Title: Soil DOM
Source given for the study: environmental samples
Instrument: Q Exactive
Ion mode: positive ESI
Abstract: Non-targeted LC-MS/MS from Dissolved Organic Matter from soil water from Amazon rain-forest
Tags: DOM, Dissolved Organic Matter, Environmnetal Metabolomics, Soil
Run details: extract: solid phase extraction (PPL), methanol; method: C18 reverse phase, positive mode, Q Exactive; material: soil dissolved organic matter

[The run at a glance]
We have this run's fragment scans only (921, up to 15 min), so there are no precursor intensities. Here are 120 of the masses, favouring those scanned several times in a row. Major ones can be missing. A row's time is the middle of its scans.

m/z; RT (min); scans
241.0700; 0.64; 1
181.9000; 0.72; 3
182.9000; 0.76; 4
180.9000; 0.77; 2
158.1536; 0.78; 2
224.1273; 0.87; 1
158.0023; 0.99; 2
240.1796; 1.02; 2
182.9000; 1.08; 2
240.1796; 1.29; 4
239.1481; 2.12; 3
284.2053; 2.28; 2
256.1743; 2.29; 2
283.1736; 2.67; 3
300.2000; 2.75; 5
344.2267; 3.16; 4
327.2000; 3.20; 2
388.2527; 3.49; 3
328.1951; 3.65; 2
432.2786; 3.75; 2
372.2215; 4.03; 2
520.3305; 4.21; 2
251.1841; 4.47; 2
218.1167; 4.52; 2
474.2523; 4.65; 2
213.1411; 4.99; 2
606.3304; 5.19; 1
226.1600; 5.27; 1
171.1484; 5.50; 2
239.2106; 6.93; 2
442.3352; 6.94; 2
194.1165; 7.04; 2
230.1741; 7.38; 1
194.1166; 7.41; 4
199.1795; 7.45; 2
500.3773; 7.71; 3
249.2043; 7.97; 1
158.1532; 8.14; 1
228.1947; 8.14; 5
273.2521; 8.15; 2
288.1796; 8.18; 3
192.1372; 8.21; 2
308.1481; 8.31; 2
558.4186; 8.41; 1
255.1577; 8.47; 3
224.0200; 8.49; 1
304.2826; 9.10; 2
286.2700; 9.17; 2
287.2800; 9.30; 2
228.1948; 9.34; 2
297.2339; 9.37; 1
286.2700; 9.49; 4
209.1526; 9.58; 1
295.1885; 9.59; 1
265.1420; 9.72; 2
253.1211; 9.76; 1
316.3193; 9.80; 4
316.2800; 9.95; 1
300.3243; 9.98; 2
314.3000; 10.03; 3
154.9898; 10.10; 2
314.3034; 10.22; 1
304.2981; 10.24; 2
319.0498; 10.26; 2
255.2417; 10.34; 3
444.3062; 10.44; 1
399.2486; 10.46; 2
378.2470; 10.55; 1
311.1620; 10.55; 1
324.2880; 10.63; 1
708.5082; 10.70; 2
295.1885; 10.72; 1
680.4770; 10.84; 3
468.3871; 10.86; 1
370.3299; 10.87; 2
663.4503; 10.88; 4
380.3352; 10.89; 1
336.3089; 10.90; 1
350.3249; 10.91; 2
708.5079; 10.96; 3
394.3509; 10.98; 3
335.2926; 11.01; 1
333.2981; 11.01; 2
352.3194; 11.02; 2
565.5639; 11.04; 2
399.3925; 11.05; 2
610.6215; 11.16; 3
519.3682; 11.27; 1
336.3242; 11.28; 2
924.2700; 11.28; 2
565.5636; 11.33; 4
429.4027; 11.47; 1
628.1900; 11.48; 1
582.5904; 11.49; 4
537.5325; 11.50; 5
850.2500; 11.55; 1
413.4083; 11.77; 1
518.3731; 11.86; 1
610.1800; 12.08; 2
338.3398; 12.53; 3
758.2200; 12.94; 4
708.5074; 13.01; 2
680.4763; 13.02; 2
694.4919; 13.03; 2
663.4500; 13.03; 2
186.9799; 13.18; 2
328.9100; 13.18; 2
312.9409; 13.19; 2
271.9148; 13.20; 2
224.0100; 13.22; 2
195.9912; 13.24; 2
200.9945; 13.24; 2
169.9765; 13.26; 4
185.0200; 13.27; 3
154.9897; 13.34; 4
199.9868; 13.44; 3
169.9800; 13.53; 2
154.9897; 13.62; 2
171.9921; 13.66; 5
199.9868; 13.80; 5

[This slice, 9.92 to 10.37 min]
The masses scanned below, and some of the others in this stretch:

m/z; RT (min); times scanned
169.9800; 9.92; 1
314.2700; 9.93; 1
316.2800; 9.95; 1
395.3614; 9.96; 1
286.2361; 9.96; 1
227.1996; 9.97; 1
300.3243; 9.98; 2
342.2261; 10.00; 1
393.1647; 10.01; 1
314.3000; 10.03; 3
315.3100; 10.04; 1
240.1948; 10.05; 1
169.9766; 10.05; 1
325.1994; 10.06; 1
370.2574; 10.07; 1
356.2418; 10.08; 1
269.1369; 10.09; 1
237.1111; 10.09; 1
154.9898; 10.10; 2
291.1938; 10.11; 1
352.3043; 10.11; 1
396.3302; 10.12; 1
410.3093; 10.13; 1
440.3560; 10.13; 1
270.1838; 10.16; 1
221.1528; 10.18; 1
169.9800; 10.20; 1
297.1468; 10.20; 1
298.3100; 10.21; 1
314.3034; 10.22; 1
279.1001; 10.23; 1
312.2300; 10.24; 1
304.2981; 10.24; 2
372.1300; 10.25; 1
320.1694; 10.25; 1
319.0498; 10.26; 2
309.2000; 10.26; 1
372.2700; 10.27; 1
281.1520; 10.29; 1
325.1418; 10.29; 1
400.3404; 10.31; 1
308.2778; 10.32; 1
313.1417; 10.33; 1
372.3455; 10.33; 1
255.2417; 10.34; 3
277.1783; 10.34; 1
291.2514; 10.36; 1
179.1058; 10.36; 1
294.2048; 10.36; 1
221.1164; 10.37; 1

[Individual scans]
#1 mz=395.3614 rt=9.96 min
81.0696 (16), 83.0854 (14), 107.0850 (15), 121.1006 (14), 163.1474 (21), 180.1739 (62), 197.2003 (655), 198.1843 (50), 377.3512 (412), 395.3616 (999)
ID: Tentative composition C24H47N2O2+. Confidence 0.78.
Assigned peaks: 180.1739 C12H22N+; 197.2003 C12H25N2+ loss of C12H22O2; 198.1843 C12H24NO+ loss of C12H23NO; 377.3512 C24H45N2O+ loss of H2O; 395.3616 C24H47N2O2+ precursor

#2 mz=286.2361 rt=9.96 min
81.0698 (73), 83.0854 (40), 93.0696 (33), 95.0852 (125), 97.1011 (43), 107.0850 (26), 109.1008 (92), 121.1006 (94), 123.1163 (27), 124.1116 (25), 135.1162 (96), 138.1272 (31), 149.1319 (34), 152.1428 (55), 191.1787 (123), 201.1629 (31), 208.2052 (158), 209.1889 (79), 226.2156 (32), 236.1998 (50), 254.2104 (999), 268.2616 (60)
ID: Ion C16H32NO3+, likely [M+H]+ of C16H31NO3; structure open. Confidence 0.99.
Assigned peaks: 81.0698 C6H9+; 83.0854 C6H11+; 95.0852 C7H11+ loss of C9H21NO3; 97.1011 C7H13+ loss of C9H19NO3; 109.1008 C8H13+ loss of C8H19NO3; 121.1006 C9H13+; 135.1162 C10H15+; 152.1428 C10H18N+ loss of C6H14O3; 191.1787 C14H23+; 208.2052 C14H26N+ loss of C2H6O3; 209.1889 C14H25O+ loss of C2H7NO2; 236.1998 C15H26NO+; 254.2104 C15H28NO2+ loss of CH4O

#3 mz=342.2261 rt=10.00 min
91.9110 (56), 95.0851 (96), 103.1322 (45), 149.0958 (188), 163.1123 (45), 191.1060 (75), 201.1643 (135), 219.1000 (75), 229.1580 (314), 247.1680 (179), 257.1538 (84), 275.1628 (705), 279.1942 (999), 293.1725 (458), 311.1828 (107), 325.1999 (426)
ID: The ion is C18H32NO5+. Confidence 1.00.
Assigned peaks: 95.0851 C7H11+; 149.0958 C10H13O+ loss of C8H19NO4; 229.1580 C16H21O+; 247.1680 C16H23O2+; 275.1628 C17H23O3+; 279.1942 C17H27O3+ loss of CH5NO2; 293.1725 C17H25O4+; 311.1828 C17H27O5+ loss of CH5N; 325.1999 C18H29O5+ loss of NH3

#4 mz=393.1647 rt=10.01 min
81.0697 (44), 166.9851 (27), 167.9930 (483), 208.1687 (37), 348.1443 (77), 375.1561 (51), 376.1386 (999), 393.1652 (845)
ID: Ion C20H29N2O2S2+, likely [M+H]+ of C20H28N2O2S2; structure open. Confidence 0.98.
Assigned peaks: 81.0697 C6H9+; 167.9930 C7H6NS2+; 348.1443 C19H26NOS2+ loss of CH3NO; 376.1386 C20H26NO2S2+ loss of NH3; 393.1652 C20H29N2O2S2+ precursor

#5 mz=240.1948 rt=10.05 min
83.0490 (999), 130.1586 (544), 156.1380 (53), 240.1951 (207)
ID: The ion is C14H26NO2+. Confidence 0.99.
Possible structures for C14H25NO2 [M+H]+ (probability): [5-[(octylamino)methyl]furan-2-yl]methanol, CCCCCCCCNCc1ccc(CO)o1: 43%; [5-[(dibutylamino)methyl]furan-2-yl]methanol, CCCCN(CCCC)Cc1ccc(CO)o1: 10%; other: 47%
Assigned peaks: 83.0490 C5H7O+ loss of C9H19NO; 130.1586 C8H20N+ loss of C6H6O2; 156.1380 C9H18NO+ loss of C5H8O; 240.1951 C14H26NO2+ precursor

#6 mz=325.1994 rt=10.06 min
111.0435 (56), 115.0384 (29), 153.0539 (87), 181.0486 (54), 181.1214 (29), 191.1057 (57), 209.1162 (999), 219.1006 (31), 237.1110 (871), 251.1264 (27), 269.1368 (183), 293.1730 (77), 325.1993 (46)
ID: Tentative composition C18H29O5+. Confidence 0.84.
Assigned peaks: 111.0435 C6H7O2+; 153.0539 C8H9O3+ loss of C10H20O2; 181.0486 C9H9O4+ loss of C9H20O; 191.1057 C12H15O2+ loss of C6H14O3; 209.1162 C12H17O3+ loss of C6H12O2; 237.1110 C13H17O4+ loss of C5H12O; 269.1368 C14H21O5+ loss of C4H8; 293.1730 C17H25O4+ loss of CH4O; 325.1993 C18H29O5+ precursor

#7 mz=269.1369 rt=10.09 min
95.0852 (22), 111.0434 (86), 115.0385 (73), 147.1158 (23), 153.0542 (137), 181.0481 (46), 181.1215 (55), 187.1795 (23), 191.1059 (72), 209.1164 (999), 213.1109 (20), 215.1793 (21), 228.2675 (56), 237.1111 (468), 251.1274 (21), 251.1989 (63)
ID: The ion is C14H21O5+. Confidence 1.00.
Assigned peaks: 111.0434 C6H7O2+ loss of C8H14O3; 115.0385 C5H7O3+ loss of C9H14O2; 153.0542 C8H9O3+ loss of C6H12O2; 181.0481 C9H9O4+ loss of C5H12O; 181.1215 C11H17O2+ loss of C3H4O3; 191.1059 C12H15O2+ loss of C2H6O3; 209.1164 C12H17O3+ loss of C2H4O2; 237.1111 C13H17O4+ loss of CH4O

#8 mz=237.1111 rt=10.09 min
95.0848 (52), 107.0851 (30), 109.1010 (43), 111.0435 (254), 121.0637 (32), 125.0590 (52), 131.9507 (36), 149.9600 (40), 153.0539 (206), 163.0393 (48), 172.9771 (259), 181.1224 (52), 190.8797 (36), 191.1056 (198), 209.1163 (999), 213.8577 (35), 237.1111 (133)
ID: The ion is C13H17O4+. Confidence 1.00.
Assigned peaks: 95.0848 C7H11+ loss of C6H6O4; 109.1010 C8H13+ loss of C5H4O4; 111.0435 C6H7O2+ loss of C7H10O2; 125.0590 C7H9O2+ loss of C6H8O2; 153.0539 C8H9O3+ loss of C5H8O; 163.0393 C9H7O3+ loss of C4H10O; 181.1224 C11H17O2+ loss of C2O2; 191.1056 C12H15O2+ loss of CH2O2; 209.1163 C12H17O3+ loss of CO; 237.1111 C13H17O4+ precursor

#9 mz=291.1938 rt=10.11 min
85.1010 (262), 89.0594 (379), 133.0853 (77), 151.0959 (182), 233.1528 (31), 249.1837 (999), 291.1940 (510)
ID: Ion C18H27O3+, likely [M+H]+ of C18H26O3; structure open. Confidence 0.83.
Assigned peaks: 85.1010 C6H13+; 249.1837 C16H25O2+ loss of C2H2O; 291.1940 C18H27O3+ precursor

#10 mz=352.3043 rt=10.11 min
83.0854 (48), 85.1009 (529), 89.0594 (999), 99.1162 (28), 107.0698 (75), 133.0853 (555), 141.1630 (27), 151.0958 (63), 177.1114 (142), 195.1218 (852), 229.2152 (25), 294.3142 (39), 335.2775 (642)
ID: Ion C18H42NO5+, likely [M+NH4]+ of C18H38O5; structure open. Confidence 0.99.
Possible structures for C18H38O5 [M+NH4]+ (probability): 2-[2-[2-(2-decoxyethoxy)ethoxy]ethoxy]ethanol, CCCCCCCCCCOCCOCCOCCOCCO: 37%; 2-[2-[2-[2-(8-methylnonoxy)ethoxy]ethoxy]ethoxy]ethanol, CC(C)CCCCCCCOCCOCCOCCOCCO: 5%; other: 58%
Assigned peaks: 83.0854 C6H11+; 85.1009 C6H13+; 107.0698 C4H11O3+; 151.0958 C6H15O4+; 195.1218 C8H19O5+ loss of C10H23N; 335.2775 C18H39O5+ loss of NH3

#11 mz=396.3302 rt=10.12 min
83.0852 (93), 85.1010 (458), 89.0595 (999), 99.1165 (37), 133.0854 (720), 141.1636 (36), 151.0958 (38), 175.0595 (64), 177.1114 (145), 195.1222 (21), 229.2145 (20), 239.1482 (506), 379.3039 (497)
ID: [M+NH4]+ of C20H42O6; a weak lead is 2-[2-[2-[2-(2-decoxyethoxy)ethoxy]ethoxy]ethoxy]ethanol, CCCCCCCCCCOCCOCCOCCOCCOCCO or something close to it. Confidence 0.51.
Assigned peaks: 83.0852 C6H11+; 85.1010 C6H13+; 89.0595 C4H9O2+; 133.0854 C6H13O3+; 177.1114 C8H17O4+; 239.1482 C10H23O6+ loss of C10H23N; 379.3039 C20H43O6+ loss of NH3

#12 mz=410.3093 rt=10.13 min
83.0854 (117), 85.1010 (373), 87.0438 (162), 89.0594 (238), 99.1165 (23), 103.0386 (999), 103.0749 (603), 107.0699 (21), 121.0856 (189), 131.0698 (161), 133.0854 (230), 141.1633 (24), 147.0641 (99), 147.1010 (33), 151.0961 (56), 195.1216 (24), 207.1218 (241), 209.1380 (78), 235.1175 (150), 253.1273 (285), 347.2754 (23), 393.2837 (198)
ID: [M+NH4]+ of C20H40O7; probably 2-[2-[2-[2-(2-decoxyethoxy)ethoxy]ethoxy]ethoxy]acetic acid, CCCCCCCCCCOCCOCCOCCOCCOCC(=O)O or a near isomer. Confidence 0.71. Class: Carboxylic acids and derivatives.
Assigned peaks: 83.0854 C6H11+; 85.1010 C6H13+; 87.0438 C4H7O2+; 89.0594 C4H9O2+; 103.0386 C4H7O3+; 103.0749 C5H11O2+; 121.0856 C5H13O3+; 131.0698 C6H11O3+; 133.0854 C6H13O3+; 147.0641 C6H11O4+; 151.0961 C6H15O4+; 207.1218 C9H19O5+; 209.1380 C9H21O5+; 253.1273 C10H21O7+ loss of C10H23N; 393.2837 C20H41O7+ loss of NH3

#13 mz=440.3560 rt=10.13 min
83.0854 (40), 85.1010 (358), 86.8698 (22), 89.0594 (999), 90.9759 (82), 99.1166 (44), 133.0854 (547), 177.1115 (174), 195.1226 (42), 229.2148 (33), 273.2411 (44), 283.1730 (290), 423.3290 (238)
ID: Ion C22H50NO7+, likely [M+NH4]+ of C22H46O7; structure open. Confidence 0.98. Class: Organooxygen compounds.
Possible structures for C22H46O7 [M+NH4]+ (probability): CCCCCCCCCCOCCOCCOCCOCCOCCOCCO: 45%; CC(C)CCCCCCCOCCOCCOCCOCCOCCOCCO: 6%; other: 49%
Assigned peaks: 83.0854 C6H11+; 85.1010 C6H13+; 89.0594 C4H9O2+; 99.1166 C7H15+; 133.0854 C6H13O3+; 177.1115 C8H17O4+; 195.1226 C8H19O5+; 283.1730 C12H27O7+ loss of C10H23N; 423.3290 C22H47O7+ loss of NH3

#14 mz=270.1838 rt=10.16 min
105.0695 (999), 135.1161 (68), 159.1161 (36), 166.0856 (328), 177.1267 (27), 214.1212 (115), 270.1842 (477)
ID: Tentative composition C18H24NO+. Confidence 0.85.
Assigned peaks: 105.0695 C8H9+ loss of C10H15NO; 135.1161 C10H15+ loss of C8H9NO; 214.1212 C14H16NO+ loss of C4H8; 270.1842 C18H24NO+ precursor

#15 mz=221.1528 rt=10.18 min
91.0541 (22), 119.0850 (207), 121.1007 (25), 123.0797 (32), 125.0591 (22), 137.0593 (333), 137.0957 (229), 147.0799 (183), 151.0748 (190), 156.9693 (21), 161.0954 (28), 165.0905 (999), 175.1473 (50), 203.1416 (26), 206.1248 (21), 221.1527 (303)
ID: The ion is C14H21O2+. Confidence 1.00.
Assigned peaks: 119.0850 C9H11+ loss of C5H10O2; 137.0593 C8H9O2+ loss of C6H12; 137.0957 C9H13O+ loss of C5H8O; 147.0799 C10H11O+ loss of C4H10O; 151.0748 C9H11O2+ loss of C5H10; 165.0905 C10H13O2+ loss of C4H8; 175.1473 C13H19+ loss of CH2O2; 221.1527 C14H21O2+ precursor

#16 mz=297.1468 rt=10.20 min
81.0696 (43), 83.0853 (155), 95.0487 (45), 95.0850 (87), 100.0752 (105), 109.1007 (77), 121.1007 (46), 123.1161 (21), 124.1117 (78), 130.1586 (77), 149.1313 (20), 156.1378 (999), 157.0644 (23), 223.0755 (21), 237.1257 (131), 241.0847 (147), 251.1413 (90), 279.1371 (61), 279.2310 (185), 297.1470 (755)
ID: Tentative composition C19H21O3+. This scan alone may not settle the call. Much of the strong signal is not assigned to this ion.

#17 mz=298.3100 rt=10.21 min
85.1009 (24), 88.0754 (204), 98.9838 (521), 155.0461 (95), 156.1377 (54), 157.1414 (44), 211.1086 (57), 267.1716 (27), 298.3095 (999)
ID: By mass alone: 156.1377 C9H18NO+, 88.0754 C4H10NO+. Formula: undetermined. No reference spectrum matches.

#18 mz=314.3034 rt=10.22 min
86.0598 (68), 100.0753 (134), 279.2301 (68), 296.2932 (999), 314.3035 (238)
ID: Ion C19H40NO2+, likely [M+H]+ of C19H39NO2; structure open. Confidence 0.90.
Assigned peaks: 86.0598 C4H8NO+; 100.0753 C5H10NO+; 296.2932 C19H38NO+ loss of H2O; 314.3035 C19H40NO2+ precursor

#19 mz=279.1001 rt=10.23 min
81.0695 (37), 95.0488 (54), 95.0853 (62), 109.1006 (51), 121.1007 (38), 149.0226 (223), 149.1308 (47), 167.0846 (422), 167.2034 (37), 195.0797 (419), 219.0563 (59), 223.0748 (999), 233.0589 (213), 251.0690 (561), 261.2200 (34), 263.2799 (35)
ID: The ion is C18H15O3+. Confidence 0.99.
Assigned peaks: 95.0488 C6H7O+ loss of C12H8O2; 149.0226 C8H5O3+ loss of C10H10; 167.0846 C13H11+ loss of C5H4O3; 195.0797 C14H11O+ loss of C4H4O2; 223.0748 C15H11O2+ loss of C3H4O; 233.0589 C16H9O2+ loss of C2H6O; 251.0690 C16H11O3+ loss of C2H4

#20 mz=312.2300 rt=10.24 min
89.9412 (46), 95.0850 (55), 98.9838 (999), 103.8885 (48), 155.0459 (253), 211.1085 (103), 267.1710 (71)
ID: Ion C14H35NO4P+, likely [M+NH4]+ of C14H31O4P; structure open. Confidence 0.72.
Possible structures for C14H31O4P [M+NH4]+ (probability): dibutyl hexyl phosphate, CCCCCCOP(=O)(OCCCC)OCCCC: 11%; butyl ethyl octyl phosphate, CCCCCCCCOP(=O)(OCC)OCCCC: 4%; other: 85%
Assigned peaks: 95.0850 C7H11+; 98.9838 H4O4P+; 155.0459 C4H12O4P+ loss of C10H23N; 211.1085 C8H20O4P+ loss of C6H15N; 267.1710 C12H28O4P+ loss of C2H7N

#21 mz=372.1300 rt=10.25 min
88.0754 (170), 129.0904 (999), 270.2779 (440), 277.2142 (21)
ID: By mass alone: 129.0904 C7H13O2+, 88.0754 C4H10NO+. Formula: undetermined. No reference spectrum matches.

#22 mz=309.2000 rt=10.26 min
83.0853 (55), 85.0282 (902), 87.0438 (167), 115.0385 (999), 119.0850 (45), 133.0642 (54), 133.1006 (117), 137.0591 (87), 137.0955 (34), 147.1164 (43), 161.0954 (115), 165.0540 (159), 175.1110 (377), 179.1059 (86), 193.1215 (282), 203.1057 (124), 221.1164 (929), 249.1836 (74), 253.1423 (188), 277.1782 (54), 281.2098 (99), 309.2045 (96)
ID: By mass alone: 133.1006 C10H13+, 87.0438 C4H7O2+, 85.0282 C4H5O2+, 83.0853 C6H11+. Candidate ion formulas, none certain: C13H29N2O6+ 0.12. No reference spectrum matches.

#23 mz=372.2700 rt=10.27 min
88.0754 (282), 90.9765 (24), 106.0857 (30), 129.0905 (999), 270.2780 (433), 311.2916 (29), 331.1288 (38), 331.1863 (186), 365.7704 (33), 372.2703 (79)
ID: By mass alone: 129.0905 C7H13O2+, 88.0754 C4H10NO+. Candidate ion formulas, none certain: C18H39NNaO5+ 0.10. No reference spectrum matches.

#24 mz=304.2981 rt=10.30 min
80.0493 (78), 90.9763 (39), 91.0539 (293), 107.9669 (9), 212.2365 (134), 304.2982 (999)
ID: [M]+ of C21H38N: Benzododecinium, CCCCCCCCCCCC[N+](C)(C)Cc1ccccc1, or an isomer much like it. Confidence 0.96.
Assigned peaks: 80.0493 C5H6N+; 91.0539 C7H7+; 212.2365 C14H30N+ loss of C7H8; 304.2982 C21H38N+ precursor

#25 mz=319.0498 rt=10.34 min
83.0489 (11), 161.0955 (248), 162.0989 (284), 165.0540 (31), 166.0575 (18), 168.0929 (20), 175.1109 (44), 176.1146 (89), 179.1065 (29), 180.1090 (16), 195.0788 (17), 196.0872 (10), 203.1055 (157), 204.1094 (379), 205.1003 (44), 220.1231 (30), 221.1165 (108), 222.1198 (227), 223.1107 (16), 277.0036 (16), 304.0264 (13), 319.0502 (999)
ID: Candidate ion formulas, none certain: C12H16ClN2O4S+ 0.12. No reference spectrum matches.

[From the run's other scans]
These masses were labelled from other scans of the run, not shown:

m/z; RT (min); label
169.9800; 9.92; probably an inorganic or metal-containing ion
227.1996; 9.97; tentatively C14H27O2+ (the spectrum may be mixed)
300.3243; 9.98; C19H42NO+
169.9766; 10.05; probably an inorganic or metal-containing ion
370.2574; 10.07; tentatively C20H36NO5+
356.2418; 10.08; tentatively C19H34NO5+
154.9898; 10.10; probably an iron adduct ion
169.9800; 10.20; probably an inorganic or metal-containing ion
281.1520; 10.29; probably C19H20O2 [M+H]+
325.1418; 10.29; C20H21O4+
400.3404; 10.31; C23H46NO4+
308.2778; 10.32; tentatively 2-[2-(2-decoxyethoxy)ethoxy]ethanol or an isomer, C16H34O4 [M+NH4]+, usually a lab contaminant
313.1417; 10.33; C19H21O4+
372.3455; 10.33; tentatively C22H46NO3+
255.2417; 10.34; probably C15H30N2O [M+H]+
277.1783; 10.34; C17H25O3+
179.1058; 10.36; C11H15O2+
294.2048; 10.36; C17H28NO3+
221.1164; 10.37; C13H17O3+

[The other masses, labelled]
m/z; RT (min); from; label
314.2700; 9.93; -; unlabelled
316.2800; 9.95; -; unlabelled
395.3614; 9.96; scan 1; tentatively C24H47N2O2+
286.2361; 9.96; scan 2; probably C16H31NO3 [M+H]+
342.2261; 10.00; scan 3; C18H32NO5+
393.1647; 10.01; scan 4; probably C20H28N2O2S2 [M+H]+
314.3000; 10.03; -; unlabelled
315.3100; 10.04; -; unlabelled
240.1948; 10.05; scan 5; C14H26NO2+
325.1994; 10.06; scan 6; tentatively C18H29O5+
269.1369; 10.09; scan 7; C14H21O5+
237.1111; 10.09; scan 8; C13H17O4+
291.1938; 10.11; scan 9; probably C18H26O3 [M+H]+
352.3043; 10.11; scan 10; probably C18H38O5 [M+NH4]+
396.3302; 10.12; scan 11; tentatively 2-[2-[2-[2-(2-decoxyethoxy)ethoxy]ethoxy]ethoxy]ethanol or an isomer, C20H42O6 [M+NH4]+, usually a lab contaminant
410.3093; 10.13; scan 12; likely 2-[2-[2-[2-(2-decoxyethoxy)ethoxy]ethoxy]ethoxy]acetic acid or an isomer, C20H40O7 [M+NH4]+, usually a lab contaminant
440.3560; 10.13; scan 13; probably C22H46O7 [M+NH4]+
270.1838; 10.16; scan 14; tentatively C18H24NO+
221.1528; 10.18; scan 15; C14H21O2+
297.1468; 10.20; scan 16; tentatively C19H21O3+ (the spectrum may be mixed)
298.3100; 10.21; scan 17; unlabelled
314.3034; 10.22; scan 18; probably C19H39NO2 [M+H]+
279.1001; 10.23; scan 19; C18H15O3+
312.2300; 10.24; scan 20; probably C14H31O4P [M+NH4]+
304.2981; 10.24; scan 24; Benzododecinium or an isomer, C21H38N [M]+, usually a lab contaminant
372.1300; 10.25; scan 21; unlabelled
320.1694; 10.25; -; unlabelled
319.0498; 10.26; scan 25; unlabelled
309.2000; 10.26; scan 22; unlabelled
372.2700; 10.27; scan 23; unlabelled
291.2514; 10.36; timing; probably [M+H]+ of the molecule that gives 308.2778 (tentatively 2-[2-(2-decoxyethoxy)ethoxy]ethanol or an isomer), usually a lab contaminant

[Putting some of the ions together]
- At 10.32 min, 2 masses probably come from one molecule, tentatively 2-[2-(2-decoxyethoxy)ethoxy]ethanol or an isomer (C16H34O4), usually a lab contaminant: 308.2778 [M+NH4]+ and 291.2514 [M+H]+.